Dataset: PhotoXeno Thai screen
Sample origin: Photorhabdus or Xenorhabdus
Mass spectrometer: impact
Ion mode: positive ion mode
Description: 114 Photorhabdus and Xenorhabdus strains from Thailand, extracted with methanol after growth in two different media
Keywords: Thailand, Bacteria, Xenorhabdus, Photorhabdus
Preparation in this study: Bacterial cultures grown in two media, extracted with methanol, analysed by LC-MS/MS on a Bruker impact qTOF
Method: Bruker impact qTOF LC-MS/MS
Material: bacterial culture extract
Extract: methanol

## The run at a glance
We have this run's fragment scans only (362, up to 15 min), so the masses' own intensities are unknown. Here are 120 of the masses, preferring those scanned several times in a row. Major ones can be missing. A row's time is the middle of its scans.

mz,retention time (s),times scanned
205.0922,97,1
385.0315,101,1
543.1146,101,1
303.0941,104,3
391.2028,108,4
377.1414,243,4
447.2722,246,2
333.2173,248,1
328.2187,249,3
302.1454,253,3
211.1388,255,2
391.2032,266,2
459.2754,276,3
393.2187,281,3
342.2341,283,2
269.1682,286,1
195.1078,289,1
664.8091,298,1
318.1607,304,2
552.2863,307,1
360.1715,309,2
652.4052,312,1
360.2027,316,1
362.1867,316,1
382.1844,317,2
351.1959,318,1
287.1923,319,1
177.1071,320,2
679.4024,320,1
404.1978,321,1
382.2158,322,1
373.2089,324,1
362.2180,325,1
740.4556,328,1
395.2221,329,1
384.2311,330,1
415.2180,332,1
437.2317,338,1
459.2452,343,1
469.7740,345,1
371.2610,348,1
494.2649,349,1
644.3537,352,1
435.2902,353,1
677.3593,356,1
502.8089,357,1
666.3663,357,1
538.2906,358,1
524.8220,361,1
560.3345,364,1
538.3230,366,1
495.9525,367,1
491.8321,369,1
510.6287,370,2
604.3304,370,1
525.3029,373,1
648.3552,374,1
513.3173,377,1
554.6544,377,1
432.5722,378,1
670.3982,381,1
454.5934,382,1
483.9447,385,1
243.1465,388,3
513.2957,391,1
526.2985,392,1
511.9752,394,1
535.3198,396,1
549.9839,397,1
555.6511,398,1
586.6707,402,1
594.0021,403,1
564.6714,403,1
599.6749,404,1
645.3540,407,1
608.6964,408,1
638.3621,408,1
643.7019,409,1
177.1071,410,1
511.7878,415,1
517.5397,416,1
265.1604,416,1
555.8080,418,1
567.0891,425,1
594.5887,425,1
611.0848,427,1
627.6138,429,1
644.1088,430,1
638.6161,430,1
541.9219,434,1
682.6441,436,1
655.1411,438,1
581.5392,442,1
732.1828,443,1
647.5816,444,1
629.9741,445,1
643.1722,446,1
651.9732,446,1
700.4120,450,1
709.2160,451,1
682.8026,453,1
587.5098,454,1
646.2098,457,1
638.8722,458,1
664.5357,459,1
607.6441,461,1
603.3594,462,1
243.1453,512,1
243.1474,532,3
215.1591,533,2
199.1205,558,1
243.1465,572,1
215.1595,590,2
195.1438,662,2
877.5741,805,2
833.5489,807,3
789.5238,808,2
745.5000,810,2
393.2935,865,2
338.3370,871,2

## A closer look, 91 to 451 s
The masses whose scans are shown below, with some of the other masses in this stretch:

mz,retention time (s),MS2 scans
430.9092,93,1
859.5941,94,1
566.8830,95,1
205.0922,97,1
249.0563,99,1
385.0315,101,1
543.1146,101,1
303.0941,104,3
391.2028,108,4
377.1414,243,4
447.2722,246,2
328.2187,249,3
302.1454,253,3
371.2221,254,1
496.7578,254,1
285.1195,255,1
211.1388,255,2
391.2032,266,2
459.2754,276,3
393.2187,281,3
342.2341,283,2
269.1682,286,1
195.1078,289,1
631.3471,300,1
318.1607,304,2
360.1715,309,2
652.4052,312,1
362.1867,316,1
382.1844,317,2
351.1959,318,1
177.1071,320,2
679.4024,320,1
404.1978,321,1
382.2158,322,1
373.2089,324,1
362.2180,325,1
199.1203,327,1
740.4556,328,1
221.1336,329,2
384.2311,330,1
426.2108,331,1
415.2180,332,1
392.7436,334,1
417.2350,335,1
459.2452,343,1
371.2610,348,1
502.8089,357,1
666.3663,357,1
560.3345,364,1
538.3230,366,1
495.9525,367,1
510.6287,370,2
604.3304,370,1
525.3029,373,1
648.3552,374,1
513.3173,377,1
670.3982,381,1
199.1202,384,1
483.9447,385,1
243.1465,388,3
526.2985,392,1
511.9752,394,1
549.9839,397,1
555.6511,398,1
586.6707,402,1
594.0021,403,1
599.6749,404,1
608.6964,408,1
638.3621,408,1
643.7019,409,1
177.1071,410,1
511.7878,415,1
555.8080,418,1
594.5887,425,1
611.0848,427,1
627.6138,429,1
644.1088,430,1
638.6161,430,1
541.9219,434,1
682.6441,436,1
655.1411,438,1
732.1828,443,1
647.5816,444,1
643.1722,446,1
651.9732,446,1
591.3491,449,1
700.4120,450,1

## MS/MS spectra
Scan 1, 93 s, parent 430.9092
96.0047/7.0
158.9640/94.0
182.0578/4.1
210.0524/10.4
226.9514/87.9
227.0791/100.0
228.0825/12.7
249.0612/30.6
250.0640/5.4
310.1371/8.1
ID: Reads as inorganic or metal-containing ion. This scan alone may not settle the call.

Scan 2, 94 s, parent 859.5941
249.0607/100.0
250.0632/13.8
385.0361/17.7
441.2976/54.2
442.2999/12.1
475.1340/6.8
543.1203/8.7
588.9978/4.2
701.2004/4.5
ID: Best ion formula, uncertain: C52H84NaO8+. This scan alone may not settle the call.
Possible structures for C26H42O4 [2M+Na]+ (probability): Diisononyl phthalate, CC(C)CCCCCCOC(=O)c1ccccc1C(=O)OCCCCCCC(C)C (0.21); bis(2,4-dimethylheptyl) benzene-1,2-dicarboxylate, CCCC(C)CC(C)COC(=O)c1ccccc1C(=O)OCC(C)CC(C)CCC (0.08); Bis(3,5,5-trimethylhexyl) phthalate, CC(CCOC(=O)c1ccccc1C(=O)OCCC(C)CC(C)(C)C)CC(C)(C)C (0.07); Dinonyl phthalate, CCCCCCCCCOC(=O)c1ccccc1C(=O)OCCCCCCCCC (0.04); bis(2,6-dimethylheptyl) benzene-1,2-dicarboxylate, CC(C)CCCC(C)COC(=O)c1ccccc1C(=O)OCC(C)CCCC(C)C (0.03); none of these (0.57)
Assigned peaks: 249.0607 C9H13O8+

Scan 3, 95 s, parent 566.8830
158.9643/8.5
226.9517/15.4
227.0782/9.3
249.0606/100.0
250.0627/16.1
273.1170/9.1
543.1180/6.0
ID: Reads as inorganic or metal-containing ion. This scan alone may not settle the call.

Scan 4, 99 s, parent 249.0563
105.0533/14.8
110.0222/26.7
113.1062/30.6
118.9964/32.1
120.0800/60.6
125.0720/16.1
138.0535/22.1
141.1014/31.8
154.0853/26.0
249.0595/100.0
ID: Low-mass fragments fit 125.0720 C6H9N2O+, 105.0533 C4H9O3+. Formula: undetermined. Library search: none.

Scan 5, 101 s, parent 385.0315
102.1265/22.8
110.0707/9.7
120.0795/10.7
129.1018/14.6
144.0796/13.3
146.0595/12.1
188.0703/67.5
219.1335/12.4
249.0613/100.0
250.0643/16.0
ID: Low-mass fragments fit 102.1265 C6H16N+. Formula: undetermined. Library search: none.

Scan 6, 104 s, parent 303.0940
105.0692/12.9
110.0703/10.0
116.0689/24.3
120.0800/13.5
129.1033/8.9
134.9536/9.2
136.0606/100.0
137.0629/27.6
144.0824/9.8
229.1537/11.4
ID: Low-mass fragments fit 129.1033 C6H13N2O+, 116.0689 C5H10NO2+. Formula: undetermined. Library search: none.

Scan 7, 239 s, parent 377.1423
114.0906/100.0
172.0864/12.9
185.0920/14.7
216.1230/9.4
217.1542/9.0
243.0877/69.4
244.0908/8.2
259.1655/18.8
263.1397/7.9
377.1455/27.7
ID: [M+H]+ of C17H20N4O6; probably Riboflavin, Cc1cc2nc3c(=O)[nH]c(=O)nc-3n(CC(O)C(O)C(O)CO)c2cc1C or a near isomer.
Possible structures for C17H20N4O6 [M+H]+ (probability): Riboflavin, Cc1cc2nc3c(=O)[nH]c(=O)nc-3n(CC(O)C(O)C(O)CO)c2cc1C (0.37); Cc1cc2nc(-c3nnco3)c(=O)n(CC(O)C(O)C(O)CO)c2cc1C (0.11); Cc1cc2nc3[nH]c(=O)n(CC(O)C(O)C(O)CO)c(=O)c3nc2cc1C (0.08); Cc1cccc2c1nc1c(=O)n(C)c(=O)nc-1n2CC(O)C(O)C(O)CO (0.05); none of these (0.39)
Assigned peaks: 114.0906 C6H12NO+; 172.0864 C10H10N3+; 185.0920 C8H13N2O3+; 263.1397 C14H19N2O3+; 377.1455 precursor

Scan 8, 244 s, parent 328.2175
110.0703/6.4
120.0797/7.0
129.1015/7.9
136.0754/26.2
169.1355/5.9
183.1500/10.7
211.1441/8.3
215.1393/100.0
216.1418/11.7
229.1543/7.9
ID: [M+H]+ of C16H29N3O4; a weak lead is Ile-Pro-Val, CCC(C)C(N)C(=O)N1CCCC1C(=O)NC(C(=O)O)C(C)C or something close to it.
Possible structures for C16H29N3O4 [M+H]+ (probability): Ile-Pro-Val, CCC(C)C(N)C(=O)N1CCCC1C(=O)NC(C(=O)O)C(C)C (0.31); Leu-Pro-Val, CC(C)CC(N)C(=O)N1CCCC1C(=O)NC(C(=O)O)C(C)C (0.06); Diprotin B, CC(C)CC(NC(=O)C1CCCN1C(=O)C(N)C(C)C)C(=O)O (0.04); none of these (0.59)
Assigned peaks: 110.0703 C5H8N3+; 120.0797 C8H10N+; 129.1015 C6H13N2O+; 136.0754 C8H10NO+; 183.1500 C10H19N2O+; 211.1441 C11H19N2O2+; 229.1543 C11H21N2O3+

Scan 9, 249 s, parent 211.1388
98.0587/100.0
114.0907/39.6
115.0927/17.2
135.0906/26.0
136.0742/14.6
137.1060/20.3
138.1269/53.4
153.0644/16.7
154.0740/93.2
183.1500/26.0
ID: Formula: undetermined. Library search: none.

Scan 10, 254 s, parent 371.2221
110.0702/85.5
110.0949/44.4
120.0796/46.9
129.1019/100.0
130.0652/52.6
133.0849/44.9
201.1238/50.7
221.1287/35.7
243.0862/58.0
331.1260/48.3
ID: Formula: undetermined. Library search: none.

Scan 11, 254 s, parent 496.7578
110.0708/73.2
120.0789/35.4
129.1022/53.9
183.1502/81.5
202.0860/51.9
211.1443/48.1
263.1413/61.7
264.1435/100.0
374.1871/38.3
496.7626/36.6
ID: Formula: undetermined. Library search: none.

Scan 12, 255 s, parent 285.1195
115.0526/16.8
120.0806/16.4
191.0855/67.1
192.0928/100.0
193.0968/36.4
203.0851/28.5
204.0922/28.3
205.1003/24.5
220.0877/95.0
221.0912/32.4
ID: Reads as calcium adduct ion (CaC13H25O2S+).

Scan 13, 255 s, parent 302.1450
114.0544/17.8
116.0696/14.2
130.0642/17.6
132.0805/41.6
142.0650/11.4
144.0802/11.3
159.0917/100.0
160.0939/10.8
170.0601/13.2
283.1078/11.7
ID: [M+H]+ of C16H19N3O3; probably trp-pro, NC(Cc1c[nH]c2ccccc12)C(=O)N1CCCC1C(=O)O or a near isomer.
Assigned peaks: 114.0544 C5H8NO2+; 116.0696 C5H10NO2+; 130.0642 C9H8N+; 132.0805 C9H10N+; 142.0650 C10H8N+; 159.0917 C10H11N2+; 170.0601 C11H8NO+

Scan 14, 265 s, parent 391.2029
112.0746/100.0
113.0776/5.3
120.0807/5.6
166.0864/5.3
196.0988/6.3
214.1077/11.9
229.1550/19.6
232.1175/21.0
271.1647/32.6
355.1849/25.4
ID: Ion C17H31N2O8+, likely [M+H]+ of C17H30N2O8; structure open.
Assigned peaks: 112.0746 C6H10NO+; 120.0807 C8H10N+; 214.1077 C10H16NO4+; 229.1550 C11H21N2O3+; 271.1647 C13H23N2O4+; 355.1849 C17H27N2O6+

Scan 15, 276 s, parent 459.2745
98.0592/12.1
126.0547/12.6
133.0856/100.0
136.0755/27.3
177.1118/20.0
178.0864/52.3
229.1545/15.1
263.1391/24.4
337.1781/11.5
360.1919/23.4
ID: [M+H]+ of C20H42O11; best candidate, uncertain: decaethylene glycol, OCCOCCOCCOCCOCCOCCOCCOCCOCCOCCO. Much of the strong signal is not assigned to this ion.

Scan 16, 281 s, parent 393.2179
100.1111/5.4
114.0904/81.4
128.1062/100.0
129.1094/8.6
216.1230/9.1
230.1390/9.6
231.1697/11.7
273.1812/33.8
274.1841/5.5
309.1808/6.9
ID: Best ion formula, uncertain: C17H33N2O8+.
Assigned peaks: 100.1111 C6H14N+; 114.0904 C6H12NO+; 128.1062 C7H14NO+; 216.1230 C10H18NO4+; 230.1390 C11H20NO4+; 231.1697 C11H23N2O3+; 273.1812 C13H25N2O4+

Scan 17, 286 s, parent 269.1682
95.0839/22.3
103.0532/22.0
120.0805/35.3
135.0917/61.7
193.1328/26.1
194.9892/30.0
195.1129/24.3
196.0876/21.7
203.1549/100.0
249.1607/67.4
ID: Precursor loses HF to 249.1607. Formula: undetermined. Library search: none.

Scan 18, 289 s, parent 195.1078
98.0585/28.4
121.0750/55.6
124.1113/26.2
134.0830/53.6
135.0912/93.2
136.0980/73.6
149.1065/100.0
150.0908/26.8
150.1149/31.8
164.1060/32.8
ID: Formula: undetermined. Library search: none.

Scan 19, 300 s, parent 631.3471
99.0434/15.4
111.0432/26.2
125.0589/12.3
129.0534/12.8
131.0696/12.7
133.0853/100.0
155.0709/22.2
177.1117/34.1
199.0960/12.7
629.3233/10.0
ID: Ion C28H55O15+, likely [M+H]+ of C28H54O15; structure open.
Possible structures for C28H54O15 [M+H]+ (probability): OCCOCCOCCOCCOCCOCCOC1COC2C(OCCOCCOCCOCCOCCO)COC12 (in silico) (0.05); O=C(O)CCCCC(=O)OCCOCCOCCOCCOCCOCCOCCOCCOCCOCCOCCO (0.04); O=C(CCCCC(=O)OCCOCCOCCOCCOCCOCCO)OCCOCCOCCOCCOCCO (in silico) (0.03); none of these (0.88)
Assigned peaks: 99.0434 C5H7O2+; 111.0432 C6H7O2+; 125.0589 C7H9O2+; 129.0534 C6H9O3+; 155.0709 C8H11O3+; 199.0960 C10H15O4+

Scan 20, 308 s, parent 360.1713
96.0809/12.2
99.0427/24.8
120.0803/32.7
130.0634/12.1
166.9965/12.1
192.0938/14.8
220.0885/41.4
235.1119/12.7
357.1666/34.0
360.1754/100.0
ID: Low-mass fragments fit 96.0809 C6H10N+. Formula: undetermined. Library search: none.

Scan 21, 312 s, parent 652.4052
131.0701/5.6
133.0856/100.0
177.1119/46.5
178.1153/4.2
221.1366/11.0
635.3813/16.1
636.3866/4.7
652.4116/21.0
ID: Likely HO-PEG14-OH, OCCOCCOCCOCCOCCOCCOCCOCCOCCOCCOCCOCCOCCOCCO (C28H58O15, [M+NH4]+).
Possible structures for C28H58O15 [M+NH4]+ (probability): HO-PEG14-OH, OCCOCCOCCOCCOCCOCCOCCOCCOCCOCCOCCOCCOCCOCCO (0.82); none of these (0.18)
Assigned peaks: 635.3813 C28H59O15+; 652.4116 precursor

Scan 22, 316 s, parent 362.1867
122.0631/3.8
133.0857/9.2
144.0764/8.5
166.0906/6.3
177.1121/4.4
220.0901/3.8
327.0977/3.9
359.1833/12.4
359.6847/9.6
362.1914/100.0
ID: Formula: undetermined. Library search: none.

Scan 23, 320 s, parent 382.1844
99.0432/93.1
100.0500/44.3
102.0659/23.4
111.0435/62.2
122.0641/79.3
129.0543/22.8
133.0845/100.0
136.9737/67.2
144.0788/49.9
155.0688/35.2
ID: Best ion formula, uncertain: C19H28NO7+.
Assigned peaks: 99.0432 C5H7O2+; 111.0435 C6H7O2+; 129.0543 C6H9O3+; 155.0688 C8H11O3+

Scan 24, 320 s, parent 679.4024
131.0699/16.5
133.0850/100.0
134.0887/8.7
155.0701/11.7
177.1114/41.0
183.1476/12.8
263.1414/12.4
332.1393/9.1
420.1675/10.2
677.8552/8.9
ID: Likely HO-PEG15-OH, OCCOCCOCCOCCOCCOCCOCCOCCOCCOCCOCCOCCOCCOCCOCCO (C30H62O16, [M+H]+).
Possible structures for C30H62O16 [M+H]+ (probability): HO-PEG15-OH, OCCOCCOCCOCCOCCOCCOCCOCCOCCOCCOCCOCCOCCOCCOCCO (0.85); none of these (0.15)
Assigned peaks: 155.0701 C8H11O3+; 263.1414 C19H19O+

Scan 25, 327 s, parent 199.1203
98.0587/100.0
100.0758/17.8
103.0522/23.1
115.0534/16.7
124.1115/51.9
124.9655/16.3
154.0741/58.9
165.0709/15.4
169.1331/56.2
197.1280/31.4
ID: Formula: undetermined. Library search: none.

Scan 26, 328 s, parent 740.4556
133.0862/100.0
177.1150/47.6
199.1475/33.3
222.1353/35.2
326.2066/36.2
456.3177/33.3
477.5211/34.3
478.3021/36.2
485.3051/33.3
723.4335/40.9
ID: Best ion formula, uncertain: C32H70NO17+. This scan alone may not settle the call.
Assigned peaks: 199.1475 C15H19+; 456.3177 C21H46NO9+; 723.4335 C32H67O17+

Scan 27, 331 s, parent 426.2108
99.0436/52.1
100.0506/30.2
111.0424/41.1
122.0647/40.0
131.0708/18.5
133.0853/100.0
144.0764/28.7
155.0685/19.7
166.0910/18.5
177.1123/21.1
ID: Formula: undetermined. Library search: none.

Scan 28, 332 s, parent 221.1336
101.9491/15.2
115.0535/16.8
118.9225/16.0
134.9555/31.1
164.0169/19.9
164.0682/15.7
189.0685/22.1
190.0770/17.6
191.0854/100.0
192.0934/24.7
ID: Formula: undetermined. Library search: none.

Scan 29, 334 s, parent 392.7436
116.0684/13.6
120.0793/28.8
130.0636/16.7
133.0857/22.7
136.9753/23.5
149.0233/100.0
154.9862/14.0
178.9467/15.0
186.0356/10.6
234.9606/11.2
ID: Low-mass fragments fit 116.0684 C5H10NO2+. Formula: undetermined. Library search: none.

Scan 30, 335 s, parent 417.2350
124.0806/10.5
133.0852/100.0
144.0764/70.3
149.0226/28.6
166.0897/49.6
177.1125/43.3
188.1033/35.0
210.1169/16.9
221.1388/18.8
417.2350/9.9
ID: Ion C23H33N2O5+, likely [M+H]+ of C23H32N2O5; structure open. This scan alone may not settle the call.
Assigned peaks: 149.0226 C8H5O3+; 417.2350 precursor

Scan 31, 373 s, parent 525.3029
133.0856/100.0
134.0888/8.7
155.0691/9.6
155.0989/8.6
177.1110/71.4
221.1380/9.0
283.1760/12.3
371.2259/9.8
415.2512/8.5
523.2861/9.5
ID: Formula: undetermined. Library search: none.

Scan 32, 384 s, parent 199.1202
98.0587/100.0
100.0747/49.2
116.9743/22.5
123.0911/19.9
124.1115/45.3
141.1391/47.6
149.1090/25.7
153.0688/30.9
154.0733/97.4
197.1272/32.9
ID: Formula: undetermined. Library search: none.

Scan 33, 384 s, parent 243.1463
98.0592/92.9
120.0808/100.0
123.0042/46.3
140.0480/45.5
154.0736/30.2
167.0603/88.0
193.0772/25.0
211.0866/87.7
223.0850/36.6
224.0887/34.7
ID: Formula candidates: C15H19N2O+ 0.19. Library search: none.

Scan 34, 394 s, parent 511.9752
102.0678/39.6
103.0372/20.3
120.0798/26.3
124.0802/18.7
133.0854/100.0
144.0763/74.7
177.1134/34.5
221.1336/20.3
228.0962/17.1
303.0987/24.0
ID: Low-mass fragments fit 103.0372 C4H7O3+. Formula: undetermined. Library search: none.

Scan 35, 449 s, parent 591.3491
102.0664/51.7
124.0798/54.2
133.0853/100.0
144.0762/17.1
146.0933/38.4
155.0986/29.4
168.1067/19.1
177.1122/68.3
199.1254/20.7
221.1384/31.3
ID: [M+H]+ of C26H54O14; best candidate, uncertain: HO-PEG13-OH, OCCOCCOCCOCCOCCOCCOCCOCCOCCOCCOCCOCCOCCO. Likely class: Organooxygen compounds.
Possible structures for C26H54O14 [M+H]+ (probability): HO-PEG13-OH, OCCOCCOCCOCCOCCOCCOCCOCCOCCOCCOCCOCCOCCO (0.59); none of these (0.41)

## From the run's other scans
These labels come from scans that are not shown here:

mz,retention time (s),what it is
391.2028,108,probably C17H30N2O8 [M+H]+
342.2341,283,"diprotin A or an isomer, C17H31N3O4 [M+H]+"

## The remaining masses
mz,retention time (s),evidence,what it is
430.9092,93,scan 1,probably an inorganic or metal-containing ion
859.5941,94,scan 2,tentatively C52H84NaO8+
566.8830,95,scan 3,probably an inorganic or metal-containing ion
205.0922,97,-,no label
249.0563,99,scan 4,no label
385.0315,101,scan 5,no label
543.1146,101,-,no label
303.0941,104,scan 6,no label
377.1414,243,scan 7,"likely Riboflavin or an isomer, C17H20N4O6 [M+H]+"
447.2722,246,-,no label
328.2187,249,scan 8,"tentatively Ile-Pro-Val or an isomer, C16H29N3O4 [M+H]+"
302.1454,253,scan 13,"likely trp-pro or an isomer, C16H19N3O3 [M+H]+"
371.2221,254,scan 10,no label
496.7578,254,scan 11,no label
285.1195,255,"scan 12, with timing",probably [M+H-NH3]+ of the molecule that gives 302.1454 (likely trp-pro or an isomer)
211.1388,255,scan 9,no label
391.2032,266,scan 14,probably C17H30N2O8 [M+H]+
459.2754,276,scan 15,"tentatively decaethylene glycol, C20H42O11 [M+H]+ (the spectrum may be mixed), usually a lab contaminant"
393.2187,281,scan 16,tentatively C17H33N2O8+
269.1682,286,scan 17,no label
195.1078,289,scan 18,no label
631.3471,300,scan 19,probably C28H54O15 [M+H]+
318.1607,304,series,"likely an ethoxylated polymer, in a series 44.026 Da apart in neutral mass"
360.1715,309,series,"likely an ethoxylated polymer, in a series 44.026 Da apart in neutral mass"
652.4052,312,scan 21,"likely HO-PEG14-OH, C28H58O15 [M+NH4]+, usually a lab contaminant"
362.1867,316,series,"likely an ethoxylated polymer, in a series 44.026 Da apart in neutral mass"
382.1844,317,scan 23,"tentatively C19H28NO7+, in a PEG-type series, so probably a contaminant"
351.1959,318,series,"likely an ethoxylated polymer, in a series 44.026 Da apart in neutral mass"
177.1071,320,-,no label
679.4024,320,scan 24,"likely HO-PEG15-OH, C30H62O16 [M+H]+, usually a lab contaminant"
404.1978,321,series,"likely an ethoxylated polymer, in a series 44.026 Da apart in neutral mass"
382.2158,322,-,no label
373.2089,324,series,"likely an ethoxylated polymer, in a series 44.026 Da apart in neutral mass"
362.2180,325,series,"likely an ethoxylated polymer, in a series 44.026 Da apart in neutral mass"
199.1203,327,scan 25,no label
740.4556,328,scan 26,tentatively C32H70NO17+
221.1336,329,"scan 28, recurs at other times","no label (perhaps background, or a peak's tail)"
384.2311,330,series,"likely an ethoxylated polymer, in a series 44.026 Da apart in neutral mass"
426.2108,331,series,"likely an ethoxylated polymer, in a series 44.026 Da apart in neutral mass"
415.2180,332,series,"likely an ethoxylated polymer, in a series 44.026 Da apart in neutral mass"
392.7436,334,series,"likely an ethoxylated polymer, in a series 44.026 Da apart in neutral mass"
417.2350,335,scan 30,probably C23H32N2O5 [M+H]+
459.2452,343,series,"likely an ethoxylated polymer, in a series 44.026 Da apart in neutral mass"
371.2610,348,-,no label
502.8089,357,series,"likely an ethoxylated polymer, in a series 44.026 Da apart in neutral mass"
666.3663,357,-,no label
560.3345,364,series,"likely an ethoxylated polymer, in a series 44.026 Da apart in neutral mass"
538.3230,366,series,"likely an ethoxylated polymer, in a series 44.026 Da apart in neutral mass"
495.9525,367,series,"likely an ethoxylated polymer, in a series 44.026 Da apart in neutral mass"
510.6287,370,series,"likely an ethoxylated polymer, in a series 44.026 Da apart in neutral mass"
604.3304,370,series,"likely an ethoxylated polymer, in a series 44.026 Da apart in neutral mass"
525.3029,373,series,"likely an ethoxylated polymer, in a series 44.026 Da apart in neutral mass"
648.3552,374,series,"likely an ethoxylated polymer, in a series 44.026 Da apart in neutral mass"
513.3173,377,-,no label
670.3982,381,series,"likely an ethoxylated polymer, in a series 44.026 Da apart in neutral mass"
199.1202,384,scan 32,no label
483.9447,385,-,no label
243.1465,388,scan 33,no label
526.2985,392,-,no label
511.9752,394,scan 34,no label
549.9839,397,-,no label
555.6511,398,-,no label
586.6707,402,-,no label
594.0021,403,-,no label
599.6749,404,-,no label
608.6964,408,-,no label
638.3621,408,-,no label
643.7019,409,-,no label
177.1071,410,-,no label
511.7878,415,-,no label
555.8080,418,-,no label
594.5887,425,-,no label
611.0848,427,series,"likely an ethoxylated polymer, in a series 44.026 Da apart in neutral mass"
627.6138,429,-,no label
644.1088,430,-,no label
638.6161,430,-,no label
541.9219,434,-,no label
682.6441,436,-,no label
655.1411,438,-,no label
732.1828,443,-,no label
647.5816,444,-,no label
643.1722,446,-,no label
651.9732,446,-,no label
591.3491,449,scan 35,"tentatively HO-PEG13-OH, C26H54O14 [M+H]+, usually a lab contaminant"
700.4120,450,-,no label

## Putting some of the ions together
- At 253 s, 2 masses probably come from one molecule, likely trp-pro or an isomer (C16H19N3O3): 302.1454 [M+H]+ and 285.1195 [M+H-NH3]+.